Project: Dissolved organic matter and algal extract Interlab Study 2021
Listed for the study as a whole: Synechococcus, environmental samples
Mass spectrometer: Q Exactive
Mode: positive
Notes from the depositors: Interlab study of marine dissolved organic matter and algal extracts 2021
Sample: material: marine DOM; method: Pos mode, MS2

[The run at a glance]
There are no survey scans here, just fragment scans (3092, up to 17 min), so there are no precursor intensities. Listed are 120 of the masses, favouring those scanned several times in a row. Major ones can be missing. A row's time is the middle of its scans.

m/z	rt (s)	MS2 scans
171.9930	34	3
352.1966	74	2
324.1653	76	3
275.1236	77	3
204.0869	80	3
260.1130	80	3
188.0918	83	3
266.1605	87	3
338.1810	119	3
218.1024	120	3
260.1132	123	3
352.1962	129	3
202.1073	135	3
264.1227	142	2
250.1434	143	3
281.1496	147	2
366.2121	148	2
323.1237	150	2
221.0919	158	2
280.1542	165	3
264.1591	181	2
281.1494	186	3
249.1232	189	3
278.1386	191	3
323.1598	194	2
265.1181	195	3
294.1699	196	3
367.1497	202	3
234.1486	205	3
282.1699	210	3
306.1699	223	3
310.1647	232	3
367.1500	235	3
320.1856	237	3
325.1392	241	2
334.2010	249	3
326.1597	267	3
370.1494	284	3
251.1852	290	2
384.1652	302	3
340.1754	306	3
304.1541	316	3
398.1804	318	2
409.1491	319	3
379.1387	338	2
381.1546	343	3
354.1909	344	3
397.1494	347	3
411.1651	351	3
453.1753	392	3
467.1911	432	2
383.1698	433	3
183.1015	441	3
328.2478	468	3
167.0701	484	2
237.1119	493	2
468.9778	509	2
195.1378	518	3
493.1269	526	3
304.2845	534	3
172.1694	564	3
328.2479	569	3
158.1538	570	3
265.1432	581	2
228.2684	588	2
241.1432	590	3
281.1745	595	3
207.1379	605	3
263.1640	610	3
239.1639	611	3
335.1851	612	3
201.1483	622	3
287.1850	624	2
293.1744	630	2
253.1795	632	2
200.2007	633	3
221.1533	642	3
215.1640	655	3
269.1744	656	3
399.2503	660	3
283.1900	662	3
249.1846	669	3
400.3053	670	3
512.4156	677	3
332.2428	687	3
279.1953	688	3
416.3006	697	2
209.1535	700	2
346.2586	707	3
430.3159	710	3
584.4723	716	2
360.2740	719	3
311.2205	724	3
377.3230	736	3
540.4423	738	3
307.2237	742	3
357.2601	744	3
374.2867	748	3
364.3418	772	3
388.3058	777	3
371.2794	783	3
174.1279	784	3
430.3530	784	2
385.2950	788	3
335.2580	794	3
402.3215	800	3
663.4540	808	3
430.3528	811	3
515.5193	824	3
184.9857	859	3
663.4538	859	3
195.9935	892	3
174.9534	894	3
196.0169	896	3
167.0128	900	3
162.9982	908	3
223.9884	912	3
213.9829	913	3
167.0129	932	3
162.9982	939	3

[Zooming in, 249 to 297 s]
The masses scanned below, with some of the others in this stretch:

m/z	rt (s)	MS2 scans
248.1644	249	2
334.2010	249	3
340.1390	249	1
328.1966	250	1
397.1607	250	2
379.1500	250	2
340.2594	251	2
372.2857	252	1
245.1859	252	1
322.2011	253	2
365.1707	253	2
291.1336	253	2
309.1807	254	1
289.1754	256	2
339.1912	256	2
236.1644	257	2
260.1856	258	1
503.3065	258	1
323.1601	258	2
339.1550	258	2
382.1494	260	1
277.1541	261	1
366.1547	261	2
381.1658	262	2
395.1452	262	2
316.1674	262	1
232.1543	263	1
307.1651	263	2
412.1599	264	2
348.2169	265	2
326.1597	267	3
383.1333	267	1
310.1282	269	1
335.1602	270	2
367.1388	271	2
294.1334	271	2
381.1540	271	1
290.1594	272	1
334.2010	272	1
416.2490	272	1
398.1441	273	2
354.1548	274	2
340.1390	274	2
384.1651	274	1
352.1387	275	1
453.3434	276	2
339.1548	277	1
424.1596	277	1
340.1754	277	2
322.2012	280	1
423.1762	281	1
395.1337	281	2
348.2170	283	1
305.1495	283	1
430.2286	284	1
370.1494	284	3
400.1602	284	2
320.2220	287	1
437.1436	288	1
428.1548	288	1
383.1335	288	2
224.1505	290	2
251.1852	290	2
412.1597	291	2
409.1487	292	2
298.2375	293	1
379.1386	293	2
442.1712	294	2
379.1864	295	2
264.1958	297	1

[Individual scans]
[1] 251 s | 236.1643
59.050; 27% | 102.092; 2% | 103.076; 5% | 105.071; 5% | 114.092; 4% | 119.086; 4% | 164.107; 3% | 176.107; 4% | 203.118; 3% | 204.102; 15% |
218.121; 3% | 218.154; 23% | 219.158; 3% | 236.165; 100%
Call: Fragments: 218.154 C14H20NO+, 176.107 C11H14NO+, 114.092 C6H12NO+, 105.071 C8H9+, 103.076 C5H11O2+, 59.050 C3H7O+. The ion is C14H22NO2+.

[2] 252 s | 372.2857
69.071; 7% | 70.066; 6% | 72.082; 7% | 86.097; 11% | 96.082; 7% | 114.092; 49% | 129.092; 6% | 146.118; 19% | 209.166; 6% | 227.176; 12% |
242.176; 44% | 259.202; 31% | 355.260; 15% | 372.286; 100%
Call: Assigned product ions: 355.260 C19H35N2O4+, 259.202 C13H27N2O3+, 242.176 C13H24NO3+, 227.176 C12H23N2O2+, 146.118 C7H16NO2+, 114.092 C6H12NO+. Ion C19H38N3O4+, likely [M+H]+ of C19H37N3O4; structure open.

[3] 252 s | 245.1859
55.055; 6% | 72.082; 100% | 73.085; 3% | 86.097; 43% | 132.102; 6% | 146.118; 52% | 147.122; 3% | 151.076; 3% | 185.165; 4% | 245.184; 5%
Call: Fragments: 146.118 C7H16NO2+, 132.102 C6H14NO2+, 86.097 C5H12N+, 72.082 C4H10N+, 55.055 C4H7+. Ion C12H25N2O3+, likely [M+H]+ of C12H24N2O3; structure open.

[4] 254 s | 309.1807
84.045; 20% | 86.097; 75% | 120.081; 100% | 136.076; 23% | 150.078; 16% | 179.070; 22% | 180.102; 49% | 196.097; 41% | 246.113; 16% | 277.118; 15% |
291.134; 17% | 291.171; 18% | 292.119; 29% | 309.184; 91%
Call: Fragments: 180.102 C10H14NO2+, 120.081 C8H10N+, 86.097 C5H12N+. Ion C16H25N2O4+, likely [M+H]+ of C16H24N2O4; structure open.

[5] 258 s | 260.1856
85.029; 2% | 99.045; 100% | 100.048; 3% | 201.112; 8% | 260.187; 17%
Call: Peaks explained: 201.112 C10H17O4+, 99.045 C5H7O2+. The ion is C13H26NO4+.
Structure candidates for C13H26NO4 [M]+, most likely first: [4-carboxy-3-(3-methylbutanoyloxy)butyl]-trimethylazanium, CC(C)CC(=O)OC(CC[N+](C)(C)C)CC(=O)O 0.09; (4-carboxy-3-pentanoyloxybutyl)-trimethylazanium, CCCCC(=O)OC(CC[N+](C)(C)C)CC(=O)O 0.05; other 0.86

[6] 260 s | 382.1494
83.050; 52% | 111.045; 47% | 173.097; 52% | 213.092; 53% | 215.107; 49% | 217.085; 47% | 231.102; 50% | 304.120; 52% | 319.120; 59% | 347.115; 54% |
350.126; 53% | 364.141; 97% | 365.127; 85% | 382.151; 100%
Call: Assigned ions: 364.141 C18H22NO7+, 350.126 C17H20NO7+, 347.115 C18H19O7+, 319.120 C17H19O6+, 213.092 C14H13O2+, 173.097 C12H13O+. The ion is C18H24NO8+.

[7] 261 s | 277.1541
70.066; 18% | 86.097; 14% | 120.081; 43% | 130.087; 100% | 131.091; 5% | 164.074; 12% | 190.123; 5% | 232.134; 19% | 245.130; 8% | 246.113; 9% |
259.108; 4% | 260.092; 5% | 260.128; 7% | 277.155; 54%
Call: Ion C15H21N2O3+, likely [M+H]+ of C15H20N2O3; structure open.

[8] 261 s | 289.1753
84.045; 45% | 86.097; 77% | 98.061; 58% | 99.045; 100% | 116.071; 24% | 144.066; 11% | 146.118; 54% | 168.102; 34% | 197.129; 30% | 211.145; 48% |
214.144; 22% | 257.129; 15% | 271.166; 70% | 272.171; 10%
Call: Assigned product ions: 271.166 C13H23N2O4+, 211.145 C11H19N2O2+, 146.118 C7H16NO2+, 99.045 C5H7O2+, 98.061 C5H8NO+, 86.097 C5H12N+. Ion C13H25N2O5+, likely [M+H]+ of C13H24N2O5; structure open.

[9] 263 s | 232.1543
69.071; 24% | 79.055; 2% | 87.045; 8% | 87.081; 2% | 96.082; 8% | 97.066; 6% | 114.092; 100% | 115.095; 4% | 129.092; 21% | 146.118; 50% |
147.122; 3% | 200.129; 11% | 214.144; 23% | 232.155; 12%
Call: Peaks explained: 214.144 C11H20NO3+, 146.118 C7H16NO2+, 114.092 C6H12NO+, 69.071 C5H9+. The ion is C11H22NO4+.

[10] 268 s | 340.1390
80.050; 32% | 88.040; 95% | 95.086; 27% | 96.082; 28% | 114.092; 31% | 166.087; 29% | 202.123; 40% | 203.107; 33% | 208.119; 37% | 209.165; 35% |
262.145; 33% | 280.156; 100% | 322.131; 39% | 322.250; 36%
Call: Fragments: 322.131 C16H20NO6+, 208.119 C8H18NO5+, 202.123 C13H16NO+, 88.040 C3H6NO2+. Ion C16H22NO7+, likely [M+H]+ of C16H21NO7; structure open.

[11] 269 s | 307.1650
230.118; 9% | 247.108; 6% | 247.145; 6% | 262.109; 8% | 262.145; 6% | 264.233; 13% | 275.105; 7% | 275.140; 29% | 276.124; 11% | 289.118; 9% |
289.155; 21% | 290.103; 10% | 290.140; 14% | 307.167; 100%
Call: Assigned ions: 290.140 C16H20NO4+, 289.155 C16H21N2O3+, 275.140 C15H19N2O3+. The ion is C16H23N2O4+.

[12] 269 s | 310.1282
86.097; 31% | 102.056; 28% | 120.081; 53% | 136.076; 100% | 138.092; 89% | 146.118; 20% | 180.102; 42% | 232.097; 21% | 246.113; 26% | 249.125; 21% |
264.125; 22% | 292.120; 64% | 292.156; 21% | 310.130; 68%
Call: Assigned ions: 292.120 C15H18NO5+, 138.092 C8H12NO+, 136.076 C8H10NO+. Ion C15H20NO6+, likely [M+H]+ of C15H19NO6; structure open.

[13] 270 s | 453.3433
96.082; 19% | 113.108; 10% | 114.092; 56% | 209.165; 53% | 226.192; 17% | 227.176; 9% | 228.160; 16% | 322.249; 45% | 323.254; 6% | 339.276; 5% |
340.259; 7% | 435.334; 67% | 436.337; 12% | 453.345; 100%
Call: Assigned product ions: 435.334 C24H43N4O3+, 322.249 C18H32N3O2+, 209.165 C12H21N2O+, 114.092 C6H12NO+. The ion is C24H45N4O4+.

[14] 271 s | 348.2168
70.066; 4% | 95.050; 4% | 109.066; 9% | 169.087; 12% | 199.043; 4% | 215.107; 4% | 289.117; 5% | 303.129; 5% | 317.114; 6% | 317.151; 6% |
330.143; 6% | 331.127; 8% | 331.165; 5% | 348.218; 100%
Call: Assigned ions: 169.087 C9H13O3+, 109.066 C7H9O+. The ion is C20H30NO4+.

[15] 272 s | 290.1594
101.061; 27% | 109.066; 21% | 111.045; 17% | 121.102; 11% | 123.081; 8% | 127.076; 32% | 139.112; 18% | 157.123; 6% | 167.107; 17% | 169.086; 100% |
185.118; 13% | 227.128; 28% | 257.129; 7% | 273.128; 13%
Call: Fragments: 227.128 C12H19O4+, 169.086 C9H13O3+, 127.076 C7H11O2+. Ion C13H24NO6+, likely [M+NH4]+ of C13H20O6; structure open.
Structure candidates for C13H20O6 [M+NH4]+, most likely first: 6,8-dioxotridecanedioic acid, O=C(O)CCCCC(=O)CC(=O)CCCCC(=O)O 0.05; CCC1CC(=O)OC(C)CC(=O)OC(C)CC(=O)O1 0.03; CC(C)(CC(=O)CC(=O)CC(C)(C)C(=O)O)C(=O)O (in silico) 0.03; other 0.89

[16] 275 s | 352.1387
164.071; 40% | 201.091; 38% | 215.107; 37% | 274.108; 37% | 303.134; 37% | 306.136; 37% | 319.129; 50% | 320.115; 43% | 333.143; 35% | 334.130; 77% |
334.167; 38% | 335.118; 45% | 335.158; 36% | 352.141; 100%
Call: Assigned product ions: 334.130 C17H20NO6+, 320.115 C16H18NO6+, 201.091 C13H13O2+, 164.071 C9H10NO2+. The ion is C17H22NO7+.

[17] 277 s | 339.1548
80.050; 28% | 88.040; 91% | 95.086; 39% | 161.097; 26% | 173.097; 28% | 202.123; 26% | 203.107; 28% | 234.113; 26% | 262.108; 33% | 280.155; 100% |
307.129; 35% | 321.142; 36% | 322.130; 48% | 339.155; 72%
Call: Tentative composition C16H23N2O6+.

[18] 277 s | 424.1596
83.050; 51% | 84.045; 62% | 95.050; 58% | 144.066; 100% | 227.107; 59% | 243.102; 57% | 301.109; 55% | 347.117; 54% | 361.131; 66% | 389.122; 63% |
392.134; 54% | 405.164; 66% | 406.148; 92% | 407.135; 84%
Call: Fragments: 407.135 C20H23O9+, 361.131 C19H21O7+, 227.107 C15H15O2+, 95.050 C6H7O+. The ion is C20H26NO9+.

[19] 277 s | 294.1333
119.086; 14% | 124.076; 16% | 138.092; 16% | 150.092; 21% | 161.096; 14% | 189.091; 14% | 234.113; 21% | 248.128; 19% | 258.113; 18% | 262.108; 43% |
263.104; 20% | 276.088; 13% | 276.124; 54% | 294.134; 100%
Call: Fragments: 276.124 C15H18NO4+, 262.108 C14H16NO4+, 150.092 C9H12NO+. The ion is C15H20NO5+.

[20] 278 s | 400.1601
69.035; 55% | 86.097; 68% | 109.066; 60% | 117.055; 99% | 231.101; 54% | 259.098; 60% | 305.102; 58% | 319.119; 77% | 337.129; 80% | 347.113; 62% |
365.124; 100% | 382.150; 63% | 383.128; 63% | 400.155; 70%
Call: Assigned product ions: 365.124 C18H21O8+, 337.129 C17H21O7+, 319.119 C17H19O6+, 117.055 C5H9O3+. The ion is C18H26NO9+.

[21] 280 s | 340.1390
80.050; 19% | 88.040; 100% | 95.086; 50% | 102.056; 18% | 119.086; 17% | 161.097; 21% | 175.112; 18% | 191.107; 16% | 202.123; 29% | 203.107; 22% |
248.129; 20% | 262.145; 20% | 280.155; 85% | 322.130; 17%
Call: Fragments: 95.086 C7H11+, 88.040 C3H6NO2+. The ion is C16H22NO7+.

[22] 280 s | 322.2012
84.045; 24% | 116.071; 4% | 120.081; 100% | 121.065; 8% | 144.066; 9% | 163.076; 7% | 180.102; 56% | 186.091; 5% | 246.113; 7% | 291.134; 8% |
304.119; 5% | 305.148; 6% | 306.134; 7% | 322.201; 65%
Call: Assigned product ions: 180.102 C10H14NO2+, 120.081 C8H10N+. Ion C18H28NO4+, likely [M+H]+ of C18H27NO4; structure open.

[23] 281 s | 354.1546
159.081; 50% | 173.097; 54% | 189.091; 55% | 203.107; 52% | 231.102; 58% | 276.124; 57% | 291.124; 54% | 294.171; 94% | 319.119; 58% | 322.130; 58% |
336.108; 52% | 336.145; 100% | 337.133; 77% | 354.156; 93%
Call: Fragment formulas: 336.145 C17H22NO6+, 319.119 C17H19O6+. The ion is C17H24NO7+.

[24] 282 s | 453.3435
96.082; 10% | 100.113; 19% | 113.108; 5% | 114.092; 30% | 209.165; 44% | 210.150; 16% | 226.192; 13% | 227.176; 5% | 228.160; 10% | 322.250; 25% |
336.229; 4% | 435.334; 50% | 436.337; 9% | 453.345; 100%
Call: Assigned product ions: 435.334 C24H43N4O3+, 209.165 C12H21N2O+, 114.092 C6H12NO+. The ion is C24H45N4O4+. Likely class: Lactams.

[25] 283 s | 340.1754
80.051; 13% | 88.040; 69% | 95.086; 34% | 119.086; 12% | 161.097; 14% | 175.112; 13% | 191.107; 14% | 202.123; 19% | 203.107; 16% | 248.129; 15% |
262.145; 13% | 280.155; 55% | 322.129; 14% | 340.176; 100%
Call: Peaks explained: 280.155 C15H22NO4+, 88.040 C3H6NO2+. Ion C17H26NO6+, likely [M+H]+ of C17H25NO6; structure open.

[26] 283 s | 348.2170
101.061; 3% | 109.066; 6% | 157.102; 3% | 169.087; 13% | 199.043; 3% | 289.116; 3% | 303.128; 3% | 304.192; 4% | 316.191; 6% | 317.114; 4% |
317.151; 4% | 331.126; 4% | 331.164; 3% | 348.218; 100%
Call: Assigned ions: 169.087 C9H13O3+, 109.066 C7H9O+. The ion is C20H30NO4+.

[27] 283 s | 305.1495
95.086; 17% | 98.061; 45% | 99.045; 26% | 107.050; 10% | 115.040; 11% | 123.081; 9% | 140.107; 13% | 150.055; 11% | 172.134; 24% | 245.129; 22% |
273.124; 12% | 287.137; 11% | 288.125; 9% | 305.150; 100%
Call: Assigned ions: 273.124 C15H17N2O3+, 245.129 C14H17N2O2+, 140.107 C8H14NO+, 99.045 C5H7O2+, 98.061 C5H8NO+, 95.086 C7H11+. The ion is C16H21N2O4+.

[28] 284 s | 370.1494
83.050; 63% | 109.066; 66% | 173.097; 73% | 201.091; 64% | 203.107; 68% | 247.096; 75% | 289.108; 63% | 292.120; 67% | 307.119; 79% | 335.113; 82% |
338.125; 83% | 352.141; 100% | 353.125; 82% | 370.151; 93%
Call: Assigned ions: 353.125 C17H21O8+, 352.141 C17H22NO7+, 338.125 C16H20NO7+, 335.113 C17H19O7+, 307.119 C16H19O6+, 173.097 C12H13O+. The ion is C17H24NO8+.

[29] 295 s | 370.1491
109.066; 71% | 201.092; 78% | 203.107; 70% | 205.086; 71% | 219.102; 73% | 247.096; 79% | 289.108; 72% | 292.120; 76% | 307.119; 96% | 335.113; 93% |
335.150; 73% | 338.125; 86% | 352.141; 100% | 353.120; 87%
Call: Fragments: 352.141 C17H22NO7+, 335.113 C17H19O7+, 307.119 C16H19O6+. The ion is C17H24NO8+.

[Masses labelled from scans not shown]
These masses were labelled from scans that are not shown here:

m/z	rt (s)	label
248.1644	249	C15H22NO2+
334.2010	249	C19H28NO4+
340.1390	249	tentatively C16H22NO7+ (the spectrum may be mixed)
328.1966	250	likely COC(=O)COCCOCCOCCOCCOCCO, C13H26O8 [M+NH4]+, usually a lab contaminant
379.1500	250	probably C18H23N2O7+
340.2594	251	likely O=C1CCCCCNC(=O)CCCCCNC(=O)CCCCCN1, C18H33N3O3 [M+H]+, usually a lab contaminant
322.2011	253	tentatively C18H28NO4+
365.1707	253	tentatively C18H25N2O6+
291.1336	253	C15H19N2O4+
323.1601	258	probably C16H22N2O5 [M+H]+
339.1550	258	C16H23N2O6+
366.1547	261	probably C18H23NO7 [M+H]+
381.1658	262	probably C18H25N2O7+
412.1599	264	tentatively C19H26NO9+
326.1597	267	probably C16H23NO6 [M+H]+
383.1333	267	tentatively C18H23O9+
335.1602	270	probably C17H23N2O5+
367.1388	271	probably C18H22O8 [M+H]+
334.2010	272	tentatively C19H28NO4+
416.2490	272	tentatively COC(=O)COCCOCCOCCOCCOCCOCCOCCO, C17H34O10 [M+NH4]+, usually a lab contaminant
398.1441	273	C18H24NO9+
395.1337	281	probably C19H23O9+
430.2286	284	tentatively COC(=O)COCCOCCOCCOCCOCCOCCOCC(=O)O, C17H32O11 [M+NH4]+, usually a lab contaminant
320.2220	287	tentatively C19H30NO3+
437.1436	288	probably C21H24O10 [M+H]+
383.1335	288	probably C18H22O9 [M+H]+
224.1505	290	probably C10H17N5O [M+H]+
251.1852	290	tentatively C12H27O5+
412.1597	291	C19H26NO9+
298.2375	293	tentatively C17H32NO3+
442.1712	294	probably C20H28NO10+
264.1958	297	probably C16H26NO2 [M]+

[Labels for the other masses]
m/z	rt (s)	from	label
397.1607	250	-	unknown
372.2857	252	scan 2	probably C19H37N3O4 [M+H]+
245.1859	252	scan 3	probably C12H24N2O3 [M+H]+
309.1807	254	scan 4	probably C16H24N2O4 [M+H]+
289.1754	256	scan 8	probably C13H24N2O5 [M+H]+
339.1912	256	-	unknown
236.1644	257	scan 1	C14H22NO2+
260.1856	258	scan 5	C13H26NO4+
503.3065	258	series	likely a PEG-type polymer or detergent, in a series 44.026 Da apart in neutral mass
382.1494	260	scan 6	C18H24NO8+
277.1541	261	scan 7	probably C15H20N2O3 [M+H]+
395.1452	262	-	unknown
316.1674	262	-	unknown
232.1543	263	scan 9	C11H22NO4+
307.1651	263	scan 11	C16H23N2O4+
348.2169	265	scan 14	C20H30NO4+
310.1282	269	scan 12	probably C15H19NO6 [M+H]+
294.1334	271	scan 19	C15H20NO5+
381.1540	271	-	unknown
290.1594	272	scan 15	probably C13H20O6 [M+NH4]+
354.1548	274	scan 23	C17H24NO7+
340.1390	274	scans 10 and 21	probably C16H21NO7 [M+H]+
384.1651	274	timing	probably [M+NH4]+ of the molecule that gives 367.1388 (C18H22O8)
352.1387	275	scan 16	C17H22NO7+
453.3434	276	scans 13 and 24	C24H45N4O4+
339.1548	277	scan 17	tentatively C16H23N2O6+
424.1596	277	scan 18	C20H26NO9+
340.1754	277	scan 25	probably C17H25NO6 [M+H]+
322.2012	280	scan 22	probably C18H27NO4 [M+H]+
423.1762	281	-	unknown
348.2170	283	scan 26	C20H30NO4+
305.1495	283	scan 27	C16H21N2O4+
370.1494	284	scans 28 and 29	C17H24NO8+
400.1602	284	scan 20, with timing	probably [M+NH4]+ of the molecule that gives 383.1335 (C18H22O9)
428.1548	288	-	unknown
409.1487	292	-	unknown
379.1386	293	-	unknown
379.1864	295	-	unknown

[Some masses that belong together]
- At 271 s, 2 masses probably come from one molecule, C18H22O8: 367.1388 [M+H]+ and 384.1651 [M+NH4]+.
- At 288 s, 2 masses probably come from one molecule, C18H22O9: 383.1335 [M+H]+ and 400.1602 [M+NH4]+.